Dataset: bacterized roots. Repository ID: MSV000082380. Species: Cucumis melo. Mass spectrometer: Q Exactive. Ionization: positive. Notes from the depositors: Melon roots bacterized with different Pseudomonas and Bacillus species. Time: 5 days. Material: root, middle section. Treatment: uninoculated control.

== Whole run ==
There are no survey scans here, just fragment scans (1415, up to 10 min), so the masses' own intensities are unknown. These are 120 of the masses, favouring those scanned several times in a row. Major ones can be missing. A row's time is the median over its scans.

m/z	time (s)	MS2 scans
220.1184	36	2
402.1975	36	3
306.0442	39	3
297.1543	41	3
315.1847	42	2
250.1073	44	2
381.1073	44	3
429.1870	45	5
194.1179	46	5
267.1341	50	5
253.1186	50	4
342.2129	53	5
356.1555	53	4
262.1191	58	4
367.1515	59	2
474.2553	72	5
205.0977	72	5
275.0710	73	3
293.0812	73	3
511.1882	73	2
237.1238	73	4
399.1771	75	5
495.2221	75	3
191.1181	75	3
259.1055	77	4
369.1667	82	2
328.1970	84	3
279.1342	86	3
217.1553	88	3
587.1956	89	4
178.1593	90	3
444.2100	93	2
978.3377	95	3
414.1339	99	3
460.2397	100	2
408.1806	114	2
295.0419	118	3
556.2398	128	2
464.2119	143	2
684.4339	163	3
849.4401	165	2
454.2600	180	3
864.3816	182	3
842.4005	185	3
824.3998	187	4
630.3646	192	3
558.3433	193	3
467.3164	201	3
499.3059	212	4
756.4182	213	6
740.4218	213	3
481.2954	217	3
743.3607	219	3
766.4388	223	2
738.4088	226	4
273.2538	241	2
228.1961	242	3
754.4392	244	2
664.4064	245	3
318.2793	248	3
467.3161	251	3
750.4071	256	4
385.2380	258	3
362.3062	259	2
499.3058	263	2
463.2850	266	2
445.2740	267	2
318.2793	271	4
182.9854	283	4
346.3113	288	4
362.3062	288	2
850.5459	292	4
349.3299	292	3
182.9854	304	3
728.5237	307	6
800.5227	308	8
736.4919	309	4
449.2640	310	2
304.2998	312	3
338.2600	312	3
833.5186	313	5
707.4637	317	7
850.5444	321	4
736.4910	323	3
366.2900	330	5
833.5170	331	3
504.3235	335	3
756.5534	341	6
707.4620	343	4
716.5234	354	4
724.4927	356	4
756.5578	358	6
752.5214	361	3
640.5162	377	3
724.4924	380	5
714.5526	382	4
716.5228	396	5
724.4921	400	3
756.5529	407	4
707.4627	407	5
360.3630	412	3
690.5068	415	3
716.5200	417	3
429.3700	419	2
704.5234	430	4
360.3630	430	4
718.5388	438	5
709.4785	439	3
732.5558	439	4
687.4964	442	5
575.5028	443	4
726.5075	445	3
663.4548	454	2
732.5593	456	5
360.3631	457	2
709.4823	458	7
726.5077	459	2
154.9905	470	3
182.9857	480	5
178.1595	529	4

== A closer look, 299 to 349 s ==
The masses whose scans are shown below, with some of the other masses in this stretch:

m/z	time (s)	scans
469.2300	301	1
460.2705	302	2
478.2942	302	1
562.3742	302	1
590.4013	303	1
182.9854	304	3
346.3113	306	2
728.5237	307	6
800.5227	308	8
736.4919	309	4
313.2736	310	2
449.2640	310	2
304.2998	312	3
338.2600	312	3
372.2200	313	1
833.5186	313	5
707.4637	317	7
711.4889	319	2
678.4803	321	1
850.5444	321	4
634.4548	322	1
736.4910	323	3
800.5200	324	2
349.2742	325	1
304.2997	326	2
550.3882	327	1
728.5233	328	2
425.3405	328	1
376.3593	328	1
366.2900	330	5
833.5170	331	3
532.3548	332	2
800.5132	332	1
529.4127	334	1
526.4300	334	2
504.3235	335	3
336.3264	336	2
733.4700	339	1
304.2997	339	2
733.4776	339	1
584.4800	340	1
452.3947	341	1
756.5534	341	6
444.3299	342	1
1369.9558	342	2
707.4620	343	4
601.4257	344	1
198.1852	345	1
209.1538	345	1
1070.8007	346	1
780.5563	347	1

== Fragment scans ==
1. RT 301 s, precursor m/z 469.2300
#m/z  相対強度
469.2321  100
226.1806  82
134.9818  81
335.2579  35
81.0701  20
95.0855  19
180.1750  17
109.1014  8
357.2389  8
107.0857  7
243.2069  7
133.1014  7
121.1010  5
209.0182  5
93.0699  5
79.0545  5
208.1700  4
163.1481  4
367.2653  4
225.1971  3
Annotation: Small ions: 163.1481 C12H19+, 133.1014 C10H13+, 121.1010 C9H13+, 109.1014 C8H13+, 107.0857 C8H11+, 95.0855 C7H11+, 93.0699 C7H9+, 81.0701 C6H9+, 79.0545 C6H7+.

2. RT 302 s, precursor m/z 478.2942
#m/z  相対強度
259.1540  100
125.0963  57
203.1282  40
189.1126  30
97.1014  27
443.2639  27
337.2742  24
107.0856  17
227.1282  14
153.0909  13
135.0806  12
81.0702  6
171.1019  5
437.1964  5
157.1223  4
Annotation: Composition C23H45NO7P+; not identified further.
Peaks:
337.2742 C21H37O3+ (loss of C2H8NO4P)
227.1282 C12H19O4+
203.1282 C10H19O4+
189.1126 C9H17O4+
171.1019 C9H15O3+
157.1223 C9H17O2+
153.0909 C9H13O2+
135.0806 C9H11O+
125.0963 C8H13O+
107.0856 C8H11+
97.1014 C7H13+
81.0702 C6H9+

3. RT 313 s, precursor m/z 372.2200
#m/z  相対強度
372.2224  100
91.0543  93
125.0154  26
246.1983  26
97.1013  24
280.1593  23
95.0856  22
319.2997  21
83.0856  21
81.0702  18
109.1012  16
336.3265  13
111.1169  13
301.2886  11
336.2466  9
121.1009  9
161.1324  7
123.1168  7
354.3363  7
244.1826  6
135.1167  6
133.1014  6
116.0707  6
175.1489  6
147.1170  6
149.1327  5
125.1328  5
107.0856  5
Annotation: Small ions: 161.1324 C12H17+, 149.1327 C11H17+, 147.1170 C11H15+, 135.1167 C10H15+, 133.1014 C10H13+, 125.1328 C9H17+, 123.1168 C9H15+, 121.1009 C9H13+, 116.0707 C5H10NO2+, 111.1169 C8H15+, 109.1012 C8H13+, 107.0856 C8H11+, 97.1013 C7H13+, 95.0856 C7H11+, 91.0543 C7H7+, 83.0856 C6H11+, 81.0702 C6H9+. Often a marker: 91.0543 (benzyl or tropylium); isomers are possible. Candidate ion formulas, none certain: C19H34NO4S+ 0.12.

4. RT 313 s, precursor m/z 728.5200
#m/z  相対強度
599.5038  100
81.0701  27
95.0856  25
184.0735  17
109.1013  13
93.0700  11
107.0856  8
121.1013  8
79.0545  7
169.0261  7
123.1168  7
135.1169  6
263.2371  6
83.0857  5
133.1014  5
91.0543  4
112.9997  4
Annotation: Best ion formula, uncertain: C40H75NO8P+.
Peaks:
599.5038 C39H67O4+
263.2371 C18H31O+
184.0735 C5H15NO4P+
169.0261 C4H10O5P+
135.1169 C10H15+
133.1014 C10H13+
123.1168 C9H15+
121.1013 C9H13+
112.9997 CH6O4P+
109.1013 C8H13+
107.0856 C8H11+
95.0856 C7H11+
93.0700 C7H9+
91.0543 C7H7+
83.0857 C6H11+
81.0701 C6H9+
79.0545 C6H7+

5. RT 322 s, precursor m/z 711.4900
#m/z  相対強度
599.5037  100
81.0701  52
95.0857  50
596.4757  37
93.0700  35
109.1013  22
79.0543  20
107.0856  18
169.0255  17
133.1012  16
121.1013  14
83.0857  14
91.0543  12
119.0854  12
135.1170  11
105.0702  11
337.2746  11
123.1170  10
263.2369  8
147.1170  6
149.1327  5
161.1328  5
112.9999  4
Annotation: Small ions: 149.1327 C11H17+, 147.1170 C11H15+, 135.1170 C10H15+, 133.1012 C10H13+, 123.1170 C9H15+, 121.1013 C9H13+, 119.0854 C9H11+, 109.1013 C8H13+, 107.0856 C8H11+, 105.0702 C8H9+, 95.0857 C7H11+, 93.0700 C7H9+, 91.0543 C7H7+, 83.0857 C6H11+, 81.0701 C6H9+, 79.0543 C6H7+.

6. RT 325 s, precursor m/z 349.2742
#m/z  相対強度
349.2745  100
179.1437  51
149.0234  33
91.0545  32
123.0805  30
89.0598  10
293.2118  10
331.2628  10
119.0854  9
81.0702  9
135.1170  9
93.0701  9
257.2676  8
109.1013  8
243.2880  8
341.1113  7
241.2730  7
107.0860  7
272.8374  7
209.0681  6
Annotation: Composition C22H37O3+; not identified further.
Peaks:
349.2745 precursor
331.2628 C22H35O2+ (loss of H2O)
293.2118 C18H29O3+ (loss of C4H8)
179.1437 C12H19O+ (loss of C10H18O2)
135.1170 C10H15+
123.0805 C8H11O+
119.0854 C9H11+
109.1013 C8H13+
107.0860 C8H11+
93.0701 C7H9+
91.0545 C7H7+
81.0702 C6H9+

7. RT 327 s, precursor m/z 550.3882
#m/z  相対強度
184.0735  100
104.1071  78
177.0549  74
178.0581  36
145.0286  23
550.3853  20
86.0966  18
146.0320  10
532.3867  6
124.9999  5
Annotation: Level 3: LPC 20:1 | C28H56NO7P | [M+H]+.
Peaks:
550.3853 precursor
184.0735 C5H15NO4P+
177.0549 C10H9O3+
145.0286 C9H5O2+
124.9999 C2H6O4P+
104.1071 C5H14NO+
86.0966 C5H12N+

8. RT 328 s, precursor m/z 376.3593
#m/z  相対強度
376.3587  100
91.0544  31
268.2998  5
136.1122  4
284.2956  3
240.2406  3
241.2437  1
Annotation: Likely formula C25H46NO ([M]+, ion C25H46NO+).
Structure candidates for C25H46NO [M]+, most likely first:
CCCCCCCCCCCCCCCC(O)[N+](C)(C)Cc1ccccc1 (in silico): 0.09
CCCCCCCCCCCCC(O)CCC[N+](C)(C)Cc1ccccc1 (in silico): 0.05
benzyl-(2-hydroxyhexadecan-3-yl)-dimethylazanium, CCCCCCCCCCCCCC(C(C)O)[N+](C)(C)Cc1ccccc1: 0.04
benzyl-(2-hydroxyhexadecyl)-dimethylazanium, CCCCCCCCCCCCCCC(O)C[N+](C)(C)Cc1ccccc1: 0.03
not listed: 0.79
Peaks:
376.3587 precursor
284.2956 C18H38NO+ (loss of C7H8)
268.2998 C18H38N+ (loss of C7H8O)
136.1122 C9H14N+
91.0544 C7H7+

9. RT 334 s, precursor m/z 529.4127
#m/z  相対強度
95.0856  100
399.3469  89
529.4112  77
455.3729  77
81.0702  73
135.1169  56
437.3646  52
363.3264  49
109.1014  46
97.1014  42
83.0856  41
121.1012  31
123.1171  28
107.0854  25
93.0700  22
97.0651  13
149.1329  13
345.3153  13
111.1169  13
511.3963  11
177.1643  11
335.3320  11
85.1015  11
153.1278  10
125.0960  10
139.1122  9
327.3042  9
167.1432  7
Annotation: Best ion formula, uncertain: C30H57O7+.
Peaks:
529.4112 precursor
455.3729 C27H51O5+ (loss of C3H6O2)
437.3646 C27H49O4+ (loss of C3H8O3)
399.3469 C24H47O4+ (loss of C6H10O3)
363.3264 C24H43O2+ (loss of C6H14O5)
335.3320 C23H43O+ (loss of C7H14O6)
177.1643 C13H21+
167.1432 C11H19O+
153.1278 C10H17O+
149.1329 C11H17+
139.1122 C9H15O+
135.1169 C10H15+
125.0960 C8H13O+
123.1171 C9H15+
121.1012 C9H13+
111.1169 C8H15+
109.1014 C8H13+
107.0854 C8H11+
97.1014 C7H13+
97.0651 C6H9O+
95.0856 C7H11+
93.0700 C7H9+
85.1015 C6H13+
83.0856 C6H11+
81.0702 C6H9+

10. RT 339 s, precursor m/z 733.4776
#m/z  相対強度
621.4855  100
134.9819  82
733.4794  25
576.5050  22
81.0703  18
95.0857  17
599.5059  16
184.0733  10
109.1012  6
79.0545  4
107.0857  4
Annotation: Likely formula C40H71O8P ([M+Na]+, ion C40H71NaO8P+).
Peaks:
733.4794 precursor
599.5059 C39H67O4+ (loss of CH4NaO4P)
134.9819 CH5NaO4P+
109.1012 C8H13+
107.0857 C8H11+
95.0857 C7H11+
81.0703 C6H9+
79.0545 C6H7+

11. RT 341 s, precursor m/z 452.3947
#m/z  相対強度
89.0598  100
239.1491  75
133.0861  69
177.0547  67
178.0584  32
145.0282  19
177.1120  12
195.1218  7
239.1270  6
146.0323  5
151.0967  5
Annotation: Likely formula C24H50O6 ([M+NH4]+, ion C24H54NO6+).
Peaks:
239.1491 C10H23O6+
151.0967 C6H15O4+

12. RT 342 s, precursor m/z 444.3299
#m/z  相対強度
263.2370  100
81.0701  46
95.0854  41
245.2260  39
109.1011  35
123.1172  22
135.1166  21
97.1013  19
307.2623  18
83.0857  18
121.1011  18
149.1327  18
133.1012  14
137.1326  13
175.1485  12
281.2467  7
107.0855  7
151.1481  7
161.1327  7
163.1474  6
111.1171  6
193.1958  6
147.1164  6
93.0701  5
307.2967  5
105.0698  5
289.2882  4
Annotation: Likely formula C24H42O6 ([M+NH4]+, ion C24H46NO6+).
Peaks:
307.2623 C20H35O2+ (loss of C4H11NO4)
289.2882 C21H37+ (loss of C3H9NO6)
281.2467 C18H33O2+ (loss of C6H13NO4)
263.2370 C18H31O+ (loss of C6H15NO5)
193.1958 C14H25+
175.1485 C13H19+
163.1474 C12H19+
161.1327 C12H17+
151.1481 C11H19+
149.1327 C11H17+
147.1164 C11H15+
137.1326 C10H17+
135.1166 C10H15+
133.1012 C10H13+
123.1172 C9H15+
121.1011 C9H13+
111.1171 C8H15+
109.1011 C8H13+
107.0855 C8H11+
105.0698 C8H9+
97.1013 C7H13+
95.0854 C7H11+
93.0701 C7H9+
83.0857 C6H11+
81.0701 C6H9+

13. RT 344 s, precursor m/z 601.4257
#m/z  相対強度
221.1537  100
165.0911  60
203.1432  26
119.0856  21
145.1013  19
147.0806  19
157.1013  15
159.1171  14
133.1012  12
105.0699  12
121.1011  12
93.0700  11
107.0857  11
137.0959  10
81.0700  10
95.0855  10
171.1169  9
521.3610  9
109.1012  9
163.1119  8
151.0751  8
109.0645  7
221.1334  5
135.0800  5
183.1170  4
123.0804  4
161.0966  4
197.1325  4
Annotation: Composition C40H57O4+; not identified further. Class: Prenol lipids.
Peaks:
521.3610 C34H49O4+ (loss of C6H8)
221.1537 C14H21O2+
221.1334 C17H17+
203.1432 C14H19O+
197.1325 C15H17+
183.1170 C14H15+
171.1169 C13H15+
165.0911 C10H13O2+
163.1119 C11H15O+
161.0966 C11H13O+
159.1171 C12H15+
157.1013 C12H13+
151.0751 C9H11O2+
147.0806 C10H11O+
145.1013 C11H13+
137.0959 C9H13O+
135.0800 C9H11O+
133.1012 C10H13+
123.0804 C8H11O+
121.1011 C9H13+
119.0856 C9H11+
109.1012 C8H13+
109.0645 C7H9O+
107.0857 C8H11+
105.0699 C8H9+
95.0855 C7H11+
93.0700 C7H9+
81.0700 C6H9+

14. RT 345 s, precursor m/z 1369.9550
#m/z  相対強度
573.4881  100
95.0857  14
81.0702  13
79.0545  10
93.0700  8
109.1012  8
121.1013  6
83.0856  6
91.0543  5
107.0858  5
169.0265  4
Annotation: Best ion formula, uncertain: C76H139O16P2+. Some main peaks are unassigned, so the spectrum may be mixed.

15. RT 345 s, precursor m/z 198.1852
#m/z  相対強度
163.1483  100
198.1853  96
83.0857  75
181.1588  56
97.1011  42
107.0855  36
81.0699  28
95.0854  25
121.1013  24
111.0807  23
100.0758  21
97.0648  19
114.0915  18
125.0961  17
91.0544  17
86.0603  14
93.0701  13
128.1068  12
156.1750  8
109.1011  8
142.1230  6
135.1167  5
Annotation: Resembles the [M+H-H2O]+ spectrum of 3-hydroxylauric acid (CCCCCCCCCC(O)CC(=O)O, m/z 199.1693); the precursor differs by +HN -O. That gives C12H24NO+. Most simply O replaced by NH (such as acid to amide), position undetermined. The link is tentative.
Peaks:
198.1853 precursor
181.1588 C12H21O+ (loss of NH3)
163.1483 C12H19+ (loss of H2O + NH3)
142.1230 C8H16NO+ (loss of C4H8)
135.1167 C10H15+
128.1068 C7H14NO+ (loss of C5H10)
125.0961 C8H13O+ (loss of C4H11N)
121.1013 C9H13+
114.0915 C6H12NO+ (loss of C6H12)
111.0807 C7H11O+ (loss of C5H13N)
109.1011 C8H13+ (loss of C4H11NO)
107.0855 C8H11+
100.0758 C5H10NO+ (loss of C7H14)
97.1011 C7H13+ (loss of C5H11NO)
97.0648 C6H9O+ (loss of C6H15N)
95.0854 C7H11+ (loss of C5H13NO)
93.0701 C7H9+
86.0603 C4H8NO+ (loss of C8H16)
83.0857 C6H11+ (loss of C6H13NO)
81.0699 C6H9+ (loss of C6H15NO)

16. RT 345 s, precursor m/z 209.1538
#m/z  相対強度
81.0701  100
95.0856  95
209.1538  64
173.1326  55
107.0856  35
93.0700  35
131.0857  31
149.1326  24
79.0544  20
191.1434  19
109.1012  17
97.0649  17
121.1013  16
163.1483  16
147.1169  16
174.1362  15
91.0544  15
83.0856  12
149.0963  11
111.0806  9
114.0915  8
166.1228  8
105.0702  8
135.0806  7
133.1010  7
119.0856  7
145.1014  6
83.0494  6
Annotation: Composition C13H21O2+; not identified further.
Peaks:
209.1538 precursor
191.1434 C13H19O+ (loss of H2O)
173.1326 C13H17+ (loss of 2 H2O)
163.1483 C12H19+ (loss of CH2O2)
149.1326 C11H17+ (loss of C2H4O2)
149.0963 C10H13O+ (loss of C3H8O)
147.1169 C11H15+ (loss of C2H6O2)
145.1014 C11H13+
135.0806 C9H11O+ (loss of C4H10O)
133.1010 C10H13+ (loss of C3H8O2)
131.0857 C10H11+
121.1013 C9H13+ (loss of C4H8O2)
119.0856 C9H11+ (loss of C4H10O2)
111.0806 C7H11O+ (loss of C6H10O)
109.1012 C8H13+ (loss of C5H8O2)
107.0856 C8H11+ (loss of C5H10O2)
105.0702 C8H9+ (loss of C5H12O2)
97.0649 C6H9O+ (loss of C7H12O)
95.0856 C7H11+ (loss of C6H10O2)
93.0700 C7H9+ (loss of C6H12O2)
91.0544 C7H7+ (loss of C6H14O2)
83.0856 C6H11+ (loss of C7H10O2)
83.0494 C5H7O+ (loss of C8H14O)
81.0701 C6H9+ (loss of C7H12O2)
79.0544 C6H7+ (loss of C7H14O2)

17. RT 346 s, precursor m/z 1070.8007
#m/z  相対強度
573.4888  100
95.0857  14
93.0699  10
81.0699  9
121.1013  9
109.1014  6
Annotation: Small ions: 121.1013 C9H13+, 109.1014 C8H13+, 95.0857 C7H11+, 93.0699 C7H9+, 81.0699 C6H9+.

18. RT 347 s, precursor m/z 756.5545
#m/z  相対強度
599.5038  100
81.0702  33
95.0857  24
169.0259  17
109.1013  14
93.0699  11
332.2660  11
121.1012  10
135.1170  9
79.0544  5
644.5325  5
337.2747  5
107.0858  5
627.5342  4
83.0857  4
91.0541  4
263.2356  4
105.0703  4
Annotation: Best ion formula, uncertain: C42H79NO8P+.
Peaks:
627.5342 C41H71O4+
599.5038 C39H67O4+
337.2747 C21H37O3+
169.0259 C4H10O5P+
135.1170 C10H15+
121.1012 C9H13+
109.1013 C8H13+
107.0858 C8H11+
105.0703 C8H9+
95.0857 C7H11+
93.0699 C7H9+
91.0541 C7H7+
83.0857 C6H11+
81.0702 C6H9+
79.0544 C6H7+

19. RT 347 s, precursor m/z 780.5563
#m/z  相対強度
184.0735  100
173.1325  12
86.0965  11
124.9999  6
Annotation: phosphatidylcholine; PC 36:5; C44H78NO8P; [M+H]+.
Peaks:
184.0735 C5H15NO4P+
173.1325 C13H17+
124.9999 C2H6O4P+
86.0965 C5H12N+

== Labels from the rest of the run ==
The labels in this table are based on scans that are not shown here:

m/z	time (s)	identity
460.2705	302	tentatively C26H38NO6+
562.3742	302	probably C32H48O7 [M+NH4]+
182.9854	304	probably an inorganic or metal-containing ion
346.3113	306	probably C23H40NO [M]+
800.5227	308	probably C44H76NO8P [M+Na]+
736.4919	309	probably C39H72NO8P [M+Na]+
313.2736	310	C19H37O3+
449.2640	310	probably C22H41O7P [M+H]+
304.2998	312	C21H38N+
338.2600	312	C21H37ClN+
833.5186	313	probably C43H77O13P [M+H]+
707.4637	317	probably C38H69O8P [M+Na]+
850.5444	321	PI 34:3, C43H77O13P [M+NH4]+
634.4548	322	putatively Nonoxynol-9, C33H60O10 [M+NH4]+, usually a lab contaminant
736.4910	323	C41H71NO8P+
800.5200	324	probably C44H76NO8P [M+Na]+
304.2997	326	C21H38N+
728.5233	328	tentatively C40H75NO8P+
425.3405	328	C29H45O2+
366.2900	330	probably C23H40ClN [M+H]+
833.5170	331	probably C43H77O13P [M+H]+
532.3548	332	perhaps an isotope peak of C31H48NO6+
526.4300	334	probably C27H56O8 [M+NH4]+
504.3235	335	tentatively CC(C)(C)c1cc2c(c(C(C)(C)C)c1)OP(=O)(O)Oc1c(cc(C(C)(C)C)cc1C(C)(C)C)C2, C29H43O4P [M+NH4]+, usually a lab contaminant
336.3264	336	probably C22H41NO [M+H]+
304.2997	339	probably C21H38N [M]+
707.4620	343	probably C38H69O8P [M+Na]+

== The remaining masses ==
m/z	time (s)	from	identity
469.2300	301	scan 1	unknown
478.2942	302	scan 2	C23H45NO7P+
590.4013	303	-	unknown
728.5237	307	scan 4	tentatively C40H75NO8P+
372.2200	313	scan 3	unknown
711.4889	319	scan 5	unknown
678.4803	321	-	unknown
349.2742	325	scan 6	C22H37O3+
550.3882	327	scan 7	LPC 20:1, C28H56NO7P [M+H]+
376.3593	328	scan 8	probably C25H46NO [M]+
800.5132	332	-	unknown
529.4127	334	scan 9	tentatively C30H57O7+
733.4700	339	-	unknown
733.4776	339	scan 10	probably C40H71O8P [M+Na]+
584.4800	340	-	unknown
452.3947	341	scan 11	probably C24H50O6 [M+NH4]+
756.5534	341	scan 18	tentatively C42H79NO8P+
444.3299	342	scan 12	probably C24H42O6 [M+NH4]+
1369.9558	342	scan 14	tentatively C76H139O16P2+ (the spectrum may be mixed)
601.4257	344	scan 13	C40H57O4+
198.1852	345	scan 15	C12H24NO+
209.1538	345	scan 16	C13H21O2+
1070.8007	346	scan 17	unknown
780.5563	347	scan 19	PC 36:5, C44H78NO8P [M+H]+